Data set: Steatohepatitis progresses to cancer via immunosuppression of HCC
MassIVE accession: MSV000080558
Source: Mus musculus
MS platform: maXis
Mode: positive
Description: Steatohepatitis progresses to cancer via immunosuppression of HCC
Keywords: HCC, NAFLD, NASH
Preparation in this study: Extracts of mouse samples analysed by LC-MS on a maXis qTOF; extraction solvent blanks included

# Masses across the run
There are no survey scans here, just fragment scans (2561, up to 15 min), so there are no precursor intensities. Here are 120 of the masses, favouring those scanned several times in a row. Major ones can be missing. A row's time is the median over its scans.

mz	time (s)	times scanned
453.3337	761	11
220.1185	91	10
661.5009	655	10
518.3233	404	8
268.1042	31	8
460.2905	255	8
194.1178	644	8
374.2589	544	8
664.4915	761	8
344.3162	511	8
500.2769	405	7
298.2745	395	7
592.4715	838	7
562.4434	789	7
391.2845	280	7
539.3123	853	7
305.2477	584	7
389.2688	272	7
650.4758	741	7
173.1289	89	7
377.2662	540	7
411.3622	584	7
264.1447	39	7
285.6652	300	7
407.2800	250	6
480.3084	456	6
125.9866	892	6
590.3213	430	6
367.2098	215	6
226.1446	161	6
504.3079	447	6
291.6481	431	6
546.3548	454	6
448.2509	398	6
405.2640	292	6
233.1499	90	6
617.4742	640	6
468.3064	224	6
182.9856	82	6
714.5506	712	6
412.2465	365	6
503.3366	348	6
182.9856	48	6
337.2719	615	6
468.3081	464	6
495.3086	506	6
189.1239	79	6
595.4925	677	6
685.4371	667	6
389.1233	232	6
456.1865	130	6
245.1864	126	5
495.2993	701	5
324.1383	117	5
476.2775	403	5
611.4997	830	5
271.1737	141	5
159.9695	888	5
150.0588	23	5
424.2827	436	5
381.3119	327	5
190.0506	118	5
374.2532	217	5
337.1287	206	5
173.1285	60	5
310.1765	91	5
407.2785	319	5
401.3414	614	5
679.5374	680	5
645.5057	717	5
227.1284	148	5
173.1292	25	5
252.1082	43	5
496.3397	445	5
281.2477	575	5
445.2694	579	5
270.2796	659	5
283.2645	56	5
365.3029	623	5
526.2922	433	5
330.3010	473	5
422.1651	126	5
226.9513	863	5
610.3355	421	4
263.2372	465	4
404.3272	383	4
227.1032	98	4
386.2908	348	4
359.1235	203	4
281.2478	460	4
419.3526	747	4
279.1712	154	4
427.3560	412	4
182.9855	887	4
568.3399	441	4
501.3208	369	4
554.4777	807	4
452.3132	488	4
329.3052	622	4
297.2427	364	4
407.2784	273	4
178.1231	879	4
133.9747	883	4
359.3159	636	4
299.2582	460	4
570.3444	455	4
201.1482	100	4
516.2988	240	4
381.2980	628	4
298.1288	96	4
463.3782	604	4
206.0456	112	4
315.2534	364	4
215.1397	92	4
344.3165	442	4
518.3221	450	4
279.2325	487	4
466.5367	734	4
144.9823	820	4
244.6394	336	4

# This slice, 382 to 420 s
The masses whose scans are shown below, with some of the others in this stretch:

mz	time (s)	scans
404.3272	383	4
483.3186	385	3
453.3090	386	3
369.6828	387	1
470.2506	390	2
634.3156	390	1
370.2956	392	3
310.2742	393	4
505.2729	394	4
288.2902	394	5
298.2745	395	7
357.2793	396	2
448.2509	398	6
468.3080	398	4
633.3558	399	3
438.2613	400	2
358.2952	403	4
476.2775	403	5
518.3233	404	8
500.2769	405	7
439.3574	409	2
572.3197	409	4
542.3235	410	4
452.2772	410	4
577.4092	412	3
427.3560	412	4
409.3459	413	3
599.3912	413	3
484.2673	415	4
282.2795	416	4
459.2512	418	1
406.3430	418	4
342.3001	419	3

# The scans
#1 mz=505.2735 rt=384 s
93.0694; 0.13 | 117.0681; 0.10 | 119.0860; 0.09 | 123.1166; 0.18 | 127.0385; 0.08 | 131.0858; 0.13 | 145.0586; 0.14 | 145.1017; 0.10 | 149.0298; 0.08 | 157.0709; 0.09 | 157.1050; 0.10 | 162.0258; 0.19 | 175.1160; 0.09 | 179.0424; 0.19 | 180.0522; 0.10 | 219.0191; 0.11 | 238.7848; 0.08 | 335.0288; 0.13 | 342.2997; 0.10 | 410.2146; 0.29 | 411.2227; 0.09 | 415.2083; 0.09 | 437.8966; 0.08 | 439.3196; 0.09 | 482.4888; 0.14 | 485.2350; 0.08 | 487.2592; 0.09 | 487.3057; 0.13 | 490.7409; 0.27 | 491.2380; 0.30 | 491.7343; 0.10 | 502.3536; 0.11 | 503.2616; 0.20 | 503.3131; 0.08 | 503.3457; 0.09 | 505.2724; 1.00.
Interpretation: By mass alone: 145.1017 C11H13+, 131.0858 C10H11+, 123.1166 C9H15+, 119.0860 C9H11+, 93.0694 C7H9+.

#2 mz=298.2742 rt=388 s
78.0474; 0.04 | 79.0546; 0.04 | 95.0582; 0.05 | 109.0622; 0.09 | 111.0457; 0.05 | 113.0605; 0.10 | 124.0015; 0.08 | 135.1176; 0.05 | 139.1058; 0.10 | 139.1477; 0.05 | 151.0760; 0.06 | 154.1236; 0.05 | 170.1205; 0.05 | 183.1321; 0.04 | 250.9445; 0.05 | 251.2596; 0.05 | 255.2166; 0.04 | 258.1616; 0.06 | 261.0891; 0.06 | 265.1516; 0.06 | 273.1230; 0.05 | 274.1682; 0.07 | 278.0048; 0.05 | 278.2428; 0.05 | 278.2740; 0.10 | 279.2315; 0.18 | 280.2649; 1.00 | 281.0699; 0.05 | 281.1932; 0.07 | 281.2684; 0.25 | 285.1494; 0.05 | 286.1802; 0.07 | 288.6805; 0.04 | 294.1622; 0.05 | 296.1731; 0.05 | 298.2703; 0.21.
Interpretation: Ion formula C18H36NO2+; adduct and structure open.
Assigned peaks: m/z 280.2649 C18H34NO+ loss of H2O | m/z 154.1236 C9H16NO+ | m/z 139.1477 C10H19+ | m/z 135.1176 C10H15+ | m/z 113.0605 C6H9O2+ | m/z 79.0546 C6H7+

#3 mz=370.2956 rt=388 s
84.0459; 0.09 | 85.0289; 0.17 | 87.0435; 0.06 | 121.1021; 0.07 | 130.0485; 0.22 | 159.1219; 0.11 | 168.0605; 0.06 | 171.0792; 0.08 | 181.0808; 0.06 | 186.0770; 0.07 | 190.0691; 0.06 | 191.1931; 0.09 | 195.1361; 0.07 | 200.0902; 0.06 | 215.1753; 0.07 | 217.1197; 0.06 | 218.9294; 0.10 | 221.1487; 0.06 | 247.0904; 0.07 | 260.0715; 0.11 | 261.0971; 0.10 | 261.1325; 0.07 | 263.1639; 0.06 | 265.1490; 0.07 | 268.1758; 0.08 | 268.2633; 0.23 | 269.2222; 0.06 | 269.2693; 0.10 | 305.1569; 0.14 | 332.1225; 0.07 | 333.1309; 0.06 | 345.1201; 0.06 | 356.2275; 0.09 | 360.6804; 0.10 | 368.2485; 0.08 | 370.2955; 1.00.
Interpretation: Best ion formula, uncertain: C21H40NO4+.

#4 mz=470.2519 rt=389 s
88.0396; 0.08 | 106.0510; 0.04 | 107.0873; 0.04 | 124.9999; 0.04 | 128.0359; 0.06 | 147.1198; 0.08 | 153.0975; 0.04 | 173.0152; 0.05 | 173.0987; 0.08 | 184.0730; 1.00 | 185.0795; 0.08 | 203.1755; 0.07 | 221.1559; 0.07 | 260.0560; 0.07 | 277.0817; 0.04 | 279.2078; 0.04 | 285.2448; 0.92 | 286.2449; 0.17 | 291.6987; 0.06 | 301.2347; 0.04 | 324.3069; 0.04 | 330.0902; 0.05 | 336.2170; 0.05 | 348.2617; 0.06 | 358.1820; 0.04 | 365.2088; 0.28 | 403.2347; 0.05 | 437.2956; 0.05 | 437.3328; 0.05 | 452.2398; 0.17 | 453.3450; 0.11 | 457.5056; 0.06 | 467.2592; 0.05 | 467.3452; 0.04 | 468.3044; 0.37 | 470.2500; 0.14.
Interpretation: Best ion formula, uncertain: C20H41NO9P+. This scan alone may not settle the call.

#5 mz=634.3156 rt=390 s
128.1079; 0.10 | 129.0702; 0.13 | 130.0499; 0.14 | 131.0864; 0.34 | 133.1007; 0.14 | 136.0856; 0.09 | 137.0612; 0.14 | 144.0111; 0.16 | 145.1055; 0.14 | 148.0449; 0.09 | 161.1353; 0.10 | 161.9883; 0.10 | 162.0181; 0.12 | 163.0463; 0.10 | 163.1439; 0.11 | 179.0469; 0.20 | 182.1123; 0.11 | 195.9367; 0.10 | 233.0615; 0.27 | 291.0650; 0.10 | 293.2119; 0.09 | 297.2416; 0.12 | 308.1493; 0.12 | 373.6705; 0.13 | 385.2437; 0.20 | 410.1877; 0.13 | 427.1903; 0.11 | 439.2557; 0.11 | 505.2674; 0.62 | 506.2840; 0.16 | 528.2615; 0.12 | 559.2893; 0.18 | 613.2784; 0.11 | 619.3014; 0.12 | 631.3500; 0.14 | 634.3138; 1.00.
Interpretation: By mass alone: 163.1439 C7H19N2O2+, 131.0864 C10H11+, 130.0499 C5H8NO3+, 129.0702 C10H9+, 128.1079 C7H14NO+.

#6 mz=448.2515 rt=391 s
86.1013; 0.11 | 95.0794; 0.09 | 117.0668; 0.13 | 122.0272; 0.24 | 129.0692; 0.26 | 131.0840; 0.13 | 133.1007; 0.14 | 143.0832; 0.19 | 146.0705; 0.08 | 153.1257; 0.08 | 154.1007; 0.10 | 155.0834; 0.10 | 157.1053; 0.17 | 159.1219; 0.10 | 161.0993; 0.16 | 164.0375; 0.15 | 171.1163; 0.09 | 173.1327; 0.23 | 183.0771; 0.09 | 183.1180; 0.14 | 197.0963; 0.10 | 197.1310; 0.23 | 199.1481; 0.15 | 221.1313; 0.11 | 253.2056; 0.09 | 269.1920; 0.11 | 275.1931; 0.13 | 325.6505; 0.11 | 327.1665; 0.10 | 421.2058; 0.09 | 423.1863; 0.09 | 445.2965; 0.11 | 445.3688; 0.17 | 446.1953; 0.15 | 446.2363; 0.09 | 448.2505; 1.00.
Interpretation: Best ion formula, uncertain: C25H38NO4S+.

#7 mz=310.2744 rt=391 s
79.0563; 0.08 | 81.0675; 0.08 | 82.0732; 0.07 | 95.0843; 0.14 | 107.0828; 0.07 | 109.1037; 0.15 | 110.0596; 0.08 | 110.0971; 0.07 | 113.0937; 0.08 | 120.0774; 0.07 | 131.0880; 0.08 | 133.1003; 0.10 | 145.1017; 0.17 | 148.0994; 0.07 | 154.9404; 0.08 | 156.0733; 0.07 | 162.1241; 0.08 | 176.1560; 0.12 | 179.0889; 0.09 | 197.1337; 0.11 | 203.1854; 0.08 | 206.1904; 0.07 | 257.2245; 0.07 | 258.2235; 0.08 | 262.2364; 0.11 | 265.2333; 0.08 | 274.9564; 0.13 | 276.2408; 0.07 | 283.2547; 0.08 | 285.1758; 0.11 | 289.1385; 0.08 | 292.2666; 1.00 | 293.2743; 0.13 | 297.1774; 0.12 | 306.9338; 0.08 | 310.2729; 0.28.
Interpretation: Best ion formula, uncertain: C19H36NO2+.

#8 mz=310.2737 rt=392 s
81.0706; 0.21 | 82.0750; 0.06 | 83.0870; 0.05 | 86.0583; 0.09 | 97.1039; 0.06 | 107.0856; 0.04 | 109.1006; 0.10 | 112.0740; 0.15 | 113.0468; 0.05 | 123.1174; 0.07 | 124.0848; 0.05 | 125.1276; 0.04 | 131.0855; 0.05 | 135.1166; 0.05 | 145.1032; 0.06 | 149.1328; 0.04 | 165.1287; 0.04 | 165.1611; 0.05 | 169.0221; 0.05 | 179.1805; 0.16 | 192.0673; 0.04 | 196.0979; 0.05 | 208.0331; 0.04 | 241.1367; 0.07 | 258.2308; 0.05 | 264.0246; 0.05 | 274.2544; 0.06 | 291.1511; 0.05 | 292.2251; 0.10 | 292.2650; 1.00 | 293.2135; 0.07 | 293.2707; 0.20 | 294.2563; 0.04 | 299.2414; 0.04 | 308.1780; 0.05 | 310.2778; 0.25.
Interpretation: Ion formula C19H36NO2+; adduct and structure open.
Assigned peaks: m/z 310.2778 precursor | m/z 292.2650 C19H34NO+ loss of H2O | m/z 274.2544 C19H32N+ loss of 2 H2O | m/z 179.1805 C13H23+ | m/z 135.1166 C10H15+ | m/z 131.0855 C10H11+ | m/z 123.1174 C9H15+ | m/z 109.1006 C8H13+ | m/z 107.0856 C8H11+ | m/z 81.0706 C6H9+

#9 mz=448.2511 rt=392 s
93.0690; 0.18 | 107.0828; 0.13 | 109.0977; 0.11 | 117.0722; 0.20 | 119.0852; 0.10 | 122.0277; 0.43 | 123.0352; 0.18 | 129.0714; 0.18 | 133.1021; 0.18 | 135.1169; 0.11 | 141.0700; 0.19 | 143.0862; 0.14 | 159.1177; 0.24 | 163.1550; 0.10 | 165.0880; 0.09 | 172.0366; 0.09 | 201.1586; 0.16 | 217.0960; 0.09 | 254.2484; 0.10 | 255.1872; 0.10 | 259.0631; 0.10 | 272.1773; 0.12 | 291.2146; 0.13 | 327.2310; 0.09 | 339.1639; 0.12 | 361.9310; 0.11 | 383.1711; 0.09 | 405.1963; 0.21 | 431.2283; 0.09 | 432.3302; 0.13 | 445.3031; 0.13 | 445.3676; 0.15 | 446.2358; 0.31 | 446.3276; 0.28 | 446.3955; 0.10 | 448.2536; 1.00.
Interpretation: Best ion formula, uncertain: C25H38NO4S+. This scan alone may not settle the call.

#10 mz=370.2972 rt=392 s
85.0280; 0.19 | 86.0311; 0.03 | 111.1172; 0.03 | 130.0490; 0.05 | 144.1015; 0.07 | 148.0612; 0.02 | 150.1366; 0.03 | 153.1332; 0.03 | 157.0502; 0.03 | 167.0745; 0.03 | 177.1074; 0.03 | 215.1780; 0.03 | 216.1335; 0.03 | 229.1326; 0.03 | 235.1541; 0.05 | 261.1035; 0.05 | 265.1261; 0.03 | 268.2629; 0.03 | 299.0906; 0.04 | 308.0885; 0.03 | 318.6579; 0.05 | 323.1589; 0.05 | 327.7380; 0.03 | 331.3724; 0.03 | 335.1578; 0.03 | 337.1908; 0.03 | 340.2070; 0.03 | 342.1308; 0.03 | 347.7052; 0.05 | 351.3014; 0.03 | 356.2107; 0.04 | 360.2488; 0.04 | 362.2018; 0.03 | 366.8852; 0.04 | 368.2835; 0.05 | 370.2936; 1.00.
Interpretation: By mass alone: 111.1172 C8H15+, 85.0280 C4H5O2+.

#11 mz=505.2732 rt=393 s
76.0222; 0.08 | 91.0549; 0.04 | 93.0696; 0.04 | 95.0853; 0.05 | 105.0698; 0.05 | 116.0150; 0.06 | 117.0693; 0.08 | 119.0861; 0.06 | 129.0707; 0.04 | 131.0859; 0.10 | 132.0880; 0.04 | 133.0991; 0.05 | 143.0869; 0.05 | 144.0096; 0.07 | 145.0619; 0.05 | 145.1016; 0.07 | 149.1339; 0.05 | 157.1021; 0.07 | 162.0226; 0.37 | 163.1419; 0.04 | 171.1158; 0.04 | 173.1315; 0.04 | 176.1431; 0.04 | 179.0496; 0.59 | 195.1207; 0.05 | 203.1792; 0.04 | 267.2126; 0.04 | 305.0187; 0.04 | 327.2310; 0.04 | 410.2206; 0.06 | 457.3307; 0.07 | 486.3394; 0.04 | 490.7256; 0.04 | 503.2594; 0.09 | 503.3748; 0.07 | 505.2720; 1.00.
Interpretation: By mass alone: 157.1021 C12H13+, 145.1016 C11H13+, 131.0859 C10H11+, 129.0707 C10H9+, 119.0861 C9H11+, 105.0698 C8H9+, 95.0853 C7H11+, 93.0696 C7H9+, 91.0549 C7H7+.

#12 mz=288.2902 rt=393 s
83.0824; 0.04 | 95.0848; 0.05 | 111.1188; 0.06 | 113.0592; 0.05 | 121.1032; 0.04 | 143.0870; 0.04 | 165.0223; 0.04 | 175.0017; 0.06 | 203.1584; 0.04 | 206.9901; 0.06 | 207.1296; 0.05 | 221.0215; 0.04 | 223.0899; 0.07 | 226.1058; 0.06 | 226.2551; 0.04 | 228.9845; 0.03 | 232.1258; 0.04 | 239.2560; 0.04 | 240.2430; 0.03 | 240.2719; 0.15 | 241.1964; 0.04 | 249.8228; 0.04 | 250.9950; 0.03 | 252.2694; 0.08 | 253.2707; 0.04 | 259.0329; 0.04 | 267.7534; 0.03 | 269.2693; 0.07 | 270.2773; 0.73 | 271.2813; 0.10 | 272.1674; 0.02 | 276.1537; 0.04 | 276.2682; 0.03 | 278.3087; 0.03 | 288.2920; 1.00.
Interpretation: Best ion formula, uncertain: C17H38NO2+.

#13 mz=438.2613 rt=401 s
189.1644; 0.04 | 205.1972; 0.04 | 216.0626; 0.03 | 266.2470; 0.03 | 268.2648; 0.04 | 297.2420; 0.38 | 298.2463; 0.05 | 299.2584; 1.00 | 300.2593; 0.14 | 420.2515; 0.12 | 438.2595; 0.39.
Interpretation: Fragments are those of a lysophosphatidylethanolamine. Mass fits LPE 15:1, C20H40NO7P, as [M+H]+.
Assigned peaks: m/z 438.2595 precursor | m/z 420.2515 C20H39NO6P+ loss of H2O | m/z 299.2584 C18H35O3+ | m/z 297.2420 C18H33O3+

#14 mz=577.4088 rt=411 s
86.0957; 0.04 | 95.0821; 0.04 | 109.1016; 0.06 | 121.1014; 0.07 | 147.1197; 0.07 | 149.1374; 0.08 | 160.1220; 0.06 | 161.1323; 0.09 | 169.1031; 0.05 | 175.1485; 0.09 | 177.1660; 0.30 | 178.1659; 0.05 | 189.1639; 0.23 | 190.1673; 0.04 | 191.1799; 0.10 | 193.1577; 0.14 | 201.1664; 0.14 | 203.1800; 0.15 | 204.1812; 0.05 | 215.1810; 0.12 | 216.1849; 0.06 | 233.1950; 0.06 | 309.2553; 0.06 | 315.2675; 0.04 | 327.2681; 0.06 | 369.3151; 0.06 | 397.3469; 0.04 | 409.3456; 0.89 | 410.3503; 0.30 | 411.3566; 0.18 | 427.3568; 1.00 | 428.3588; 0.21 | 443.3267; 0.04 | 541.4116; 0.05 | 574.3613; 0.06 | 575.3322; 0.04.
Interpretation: Ion formula C34H57O7+; adduct and structure open.
Assigned peaks: m/z 427.3568 C29H47O2+ | m/z 409.3456 C29H45O+ | m/z 397.3469 C28H45O+ | m/z 369.3151 C26H41O+ | m/z 327.2681 C23H35O+ | m/z 315.2675 C22H35O+ | m/z 215.1810 C16H23+ | m/z 203.1800 C15H23+ | m/z 191.1799 C14H23+ | m/z 189.1639 C14H21+ | m/z 175.1485 C13H19+ | m/z 161.1323 C12H17+ | m/z 121.1014 C9H13+ | m/z 109.1016 C8H13+

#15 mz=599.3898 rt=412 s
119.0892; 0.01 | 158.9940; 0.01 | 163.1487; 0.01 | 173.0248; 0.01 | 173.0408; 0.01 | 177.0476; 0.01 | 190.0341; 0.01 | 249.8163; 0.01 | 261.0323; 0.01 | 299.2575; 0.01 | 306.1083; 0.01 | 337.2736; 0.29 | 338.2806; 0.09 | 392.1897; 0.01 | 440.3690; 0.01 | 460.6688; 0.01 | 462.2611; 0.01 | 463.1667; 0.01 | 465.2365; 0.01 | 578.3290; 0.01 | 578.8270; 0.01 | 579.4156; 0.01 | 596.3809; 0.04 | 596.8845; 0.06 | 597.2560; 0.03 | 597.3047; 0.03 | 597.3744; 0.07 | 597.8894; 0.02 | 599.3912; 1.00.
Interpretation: Ion formula C34H56NaO7+; adduct and structure open. This ion alone may not settle the call.
Assigned peaks: m/z 599.3912 precursor | m/z 299.2575 C18H35O3+ | m/z 163.1487 C12H19+

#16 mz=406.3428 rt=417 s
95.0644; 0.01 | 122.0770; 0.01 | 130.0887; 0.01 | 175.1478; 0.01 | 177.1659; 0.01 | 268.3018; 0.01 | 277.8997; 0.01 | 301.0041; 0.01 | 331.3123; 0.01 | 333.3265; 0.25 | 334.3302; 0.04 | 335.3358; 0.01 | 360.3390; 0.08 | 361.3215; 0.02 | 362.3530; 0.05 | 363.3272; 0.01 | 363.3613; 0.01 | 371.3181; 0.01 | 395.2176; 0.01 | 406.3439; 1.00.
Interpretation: Ion C24H44N3O2+, likely [M+H]+ of C24H43N3O2; structure open. Likely class: Carboxylic acids and derivatives.
Assigned peaks: m/z 406.3439 precursor | m/z 362.3530 C23H44N3+ loss of CO2 | m/z 361.3215 C23H41N2O+ loss of CH3NO | m/z 360.3390 C23H42N3+ loss of CH2O2 | m/z 333.3265 C22H41N2+ loss of C2H3NO2 | m/z 175.1478 C13H19+

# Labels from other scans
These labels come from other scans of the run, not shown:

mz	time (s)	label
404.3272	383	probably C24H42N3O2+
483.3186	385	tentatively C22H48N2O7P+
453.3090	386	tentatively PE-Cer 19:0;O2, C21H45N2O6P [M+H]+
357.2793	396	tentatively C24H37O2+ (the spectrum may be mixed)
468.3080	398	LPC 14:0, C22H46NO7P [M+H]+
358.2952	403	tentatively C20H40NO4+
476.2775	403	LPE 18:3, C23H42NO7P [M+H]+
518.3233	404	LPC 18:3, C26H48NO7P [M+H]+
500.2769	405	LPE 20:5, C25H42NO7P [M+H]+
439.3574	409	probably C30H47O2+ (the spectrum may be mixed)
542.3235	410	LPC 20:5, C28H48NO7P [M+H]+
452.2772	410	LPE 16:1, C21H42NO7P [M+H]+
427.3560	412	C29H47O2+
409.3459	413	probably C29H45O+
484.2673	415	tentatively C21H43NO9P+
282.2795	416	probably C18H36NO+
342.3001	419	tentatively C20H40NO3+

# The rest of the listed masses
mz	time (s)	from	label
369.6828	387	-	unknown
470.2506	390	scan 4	tentatively C20H41NO9P+
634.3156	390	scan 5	unknown
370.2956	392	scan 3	tentatively C21H40NO4+
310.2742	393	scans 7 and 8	tentatively C19H36NO2+
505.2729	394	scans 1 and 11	unknown
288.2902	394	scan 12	tentatively C17H38NO2+
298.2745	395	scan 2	C18H36NO2+
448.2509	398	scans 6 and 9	tentatively C25H38NO4S+
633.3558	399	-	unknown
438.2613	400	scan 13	LPE 15:1, C20H40NO7P [M+H]+
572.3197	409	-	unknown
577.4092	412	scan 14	C34H57O7+
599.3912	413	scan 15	probably C34H56NaO7+
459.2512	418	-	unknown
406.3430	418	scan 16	probably C24H43N3O2 [M+H]+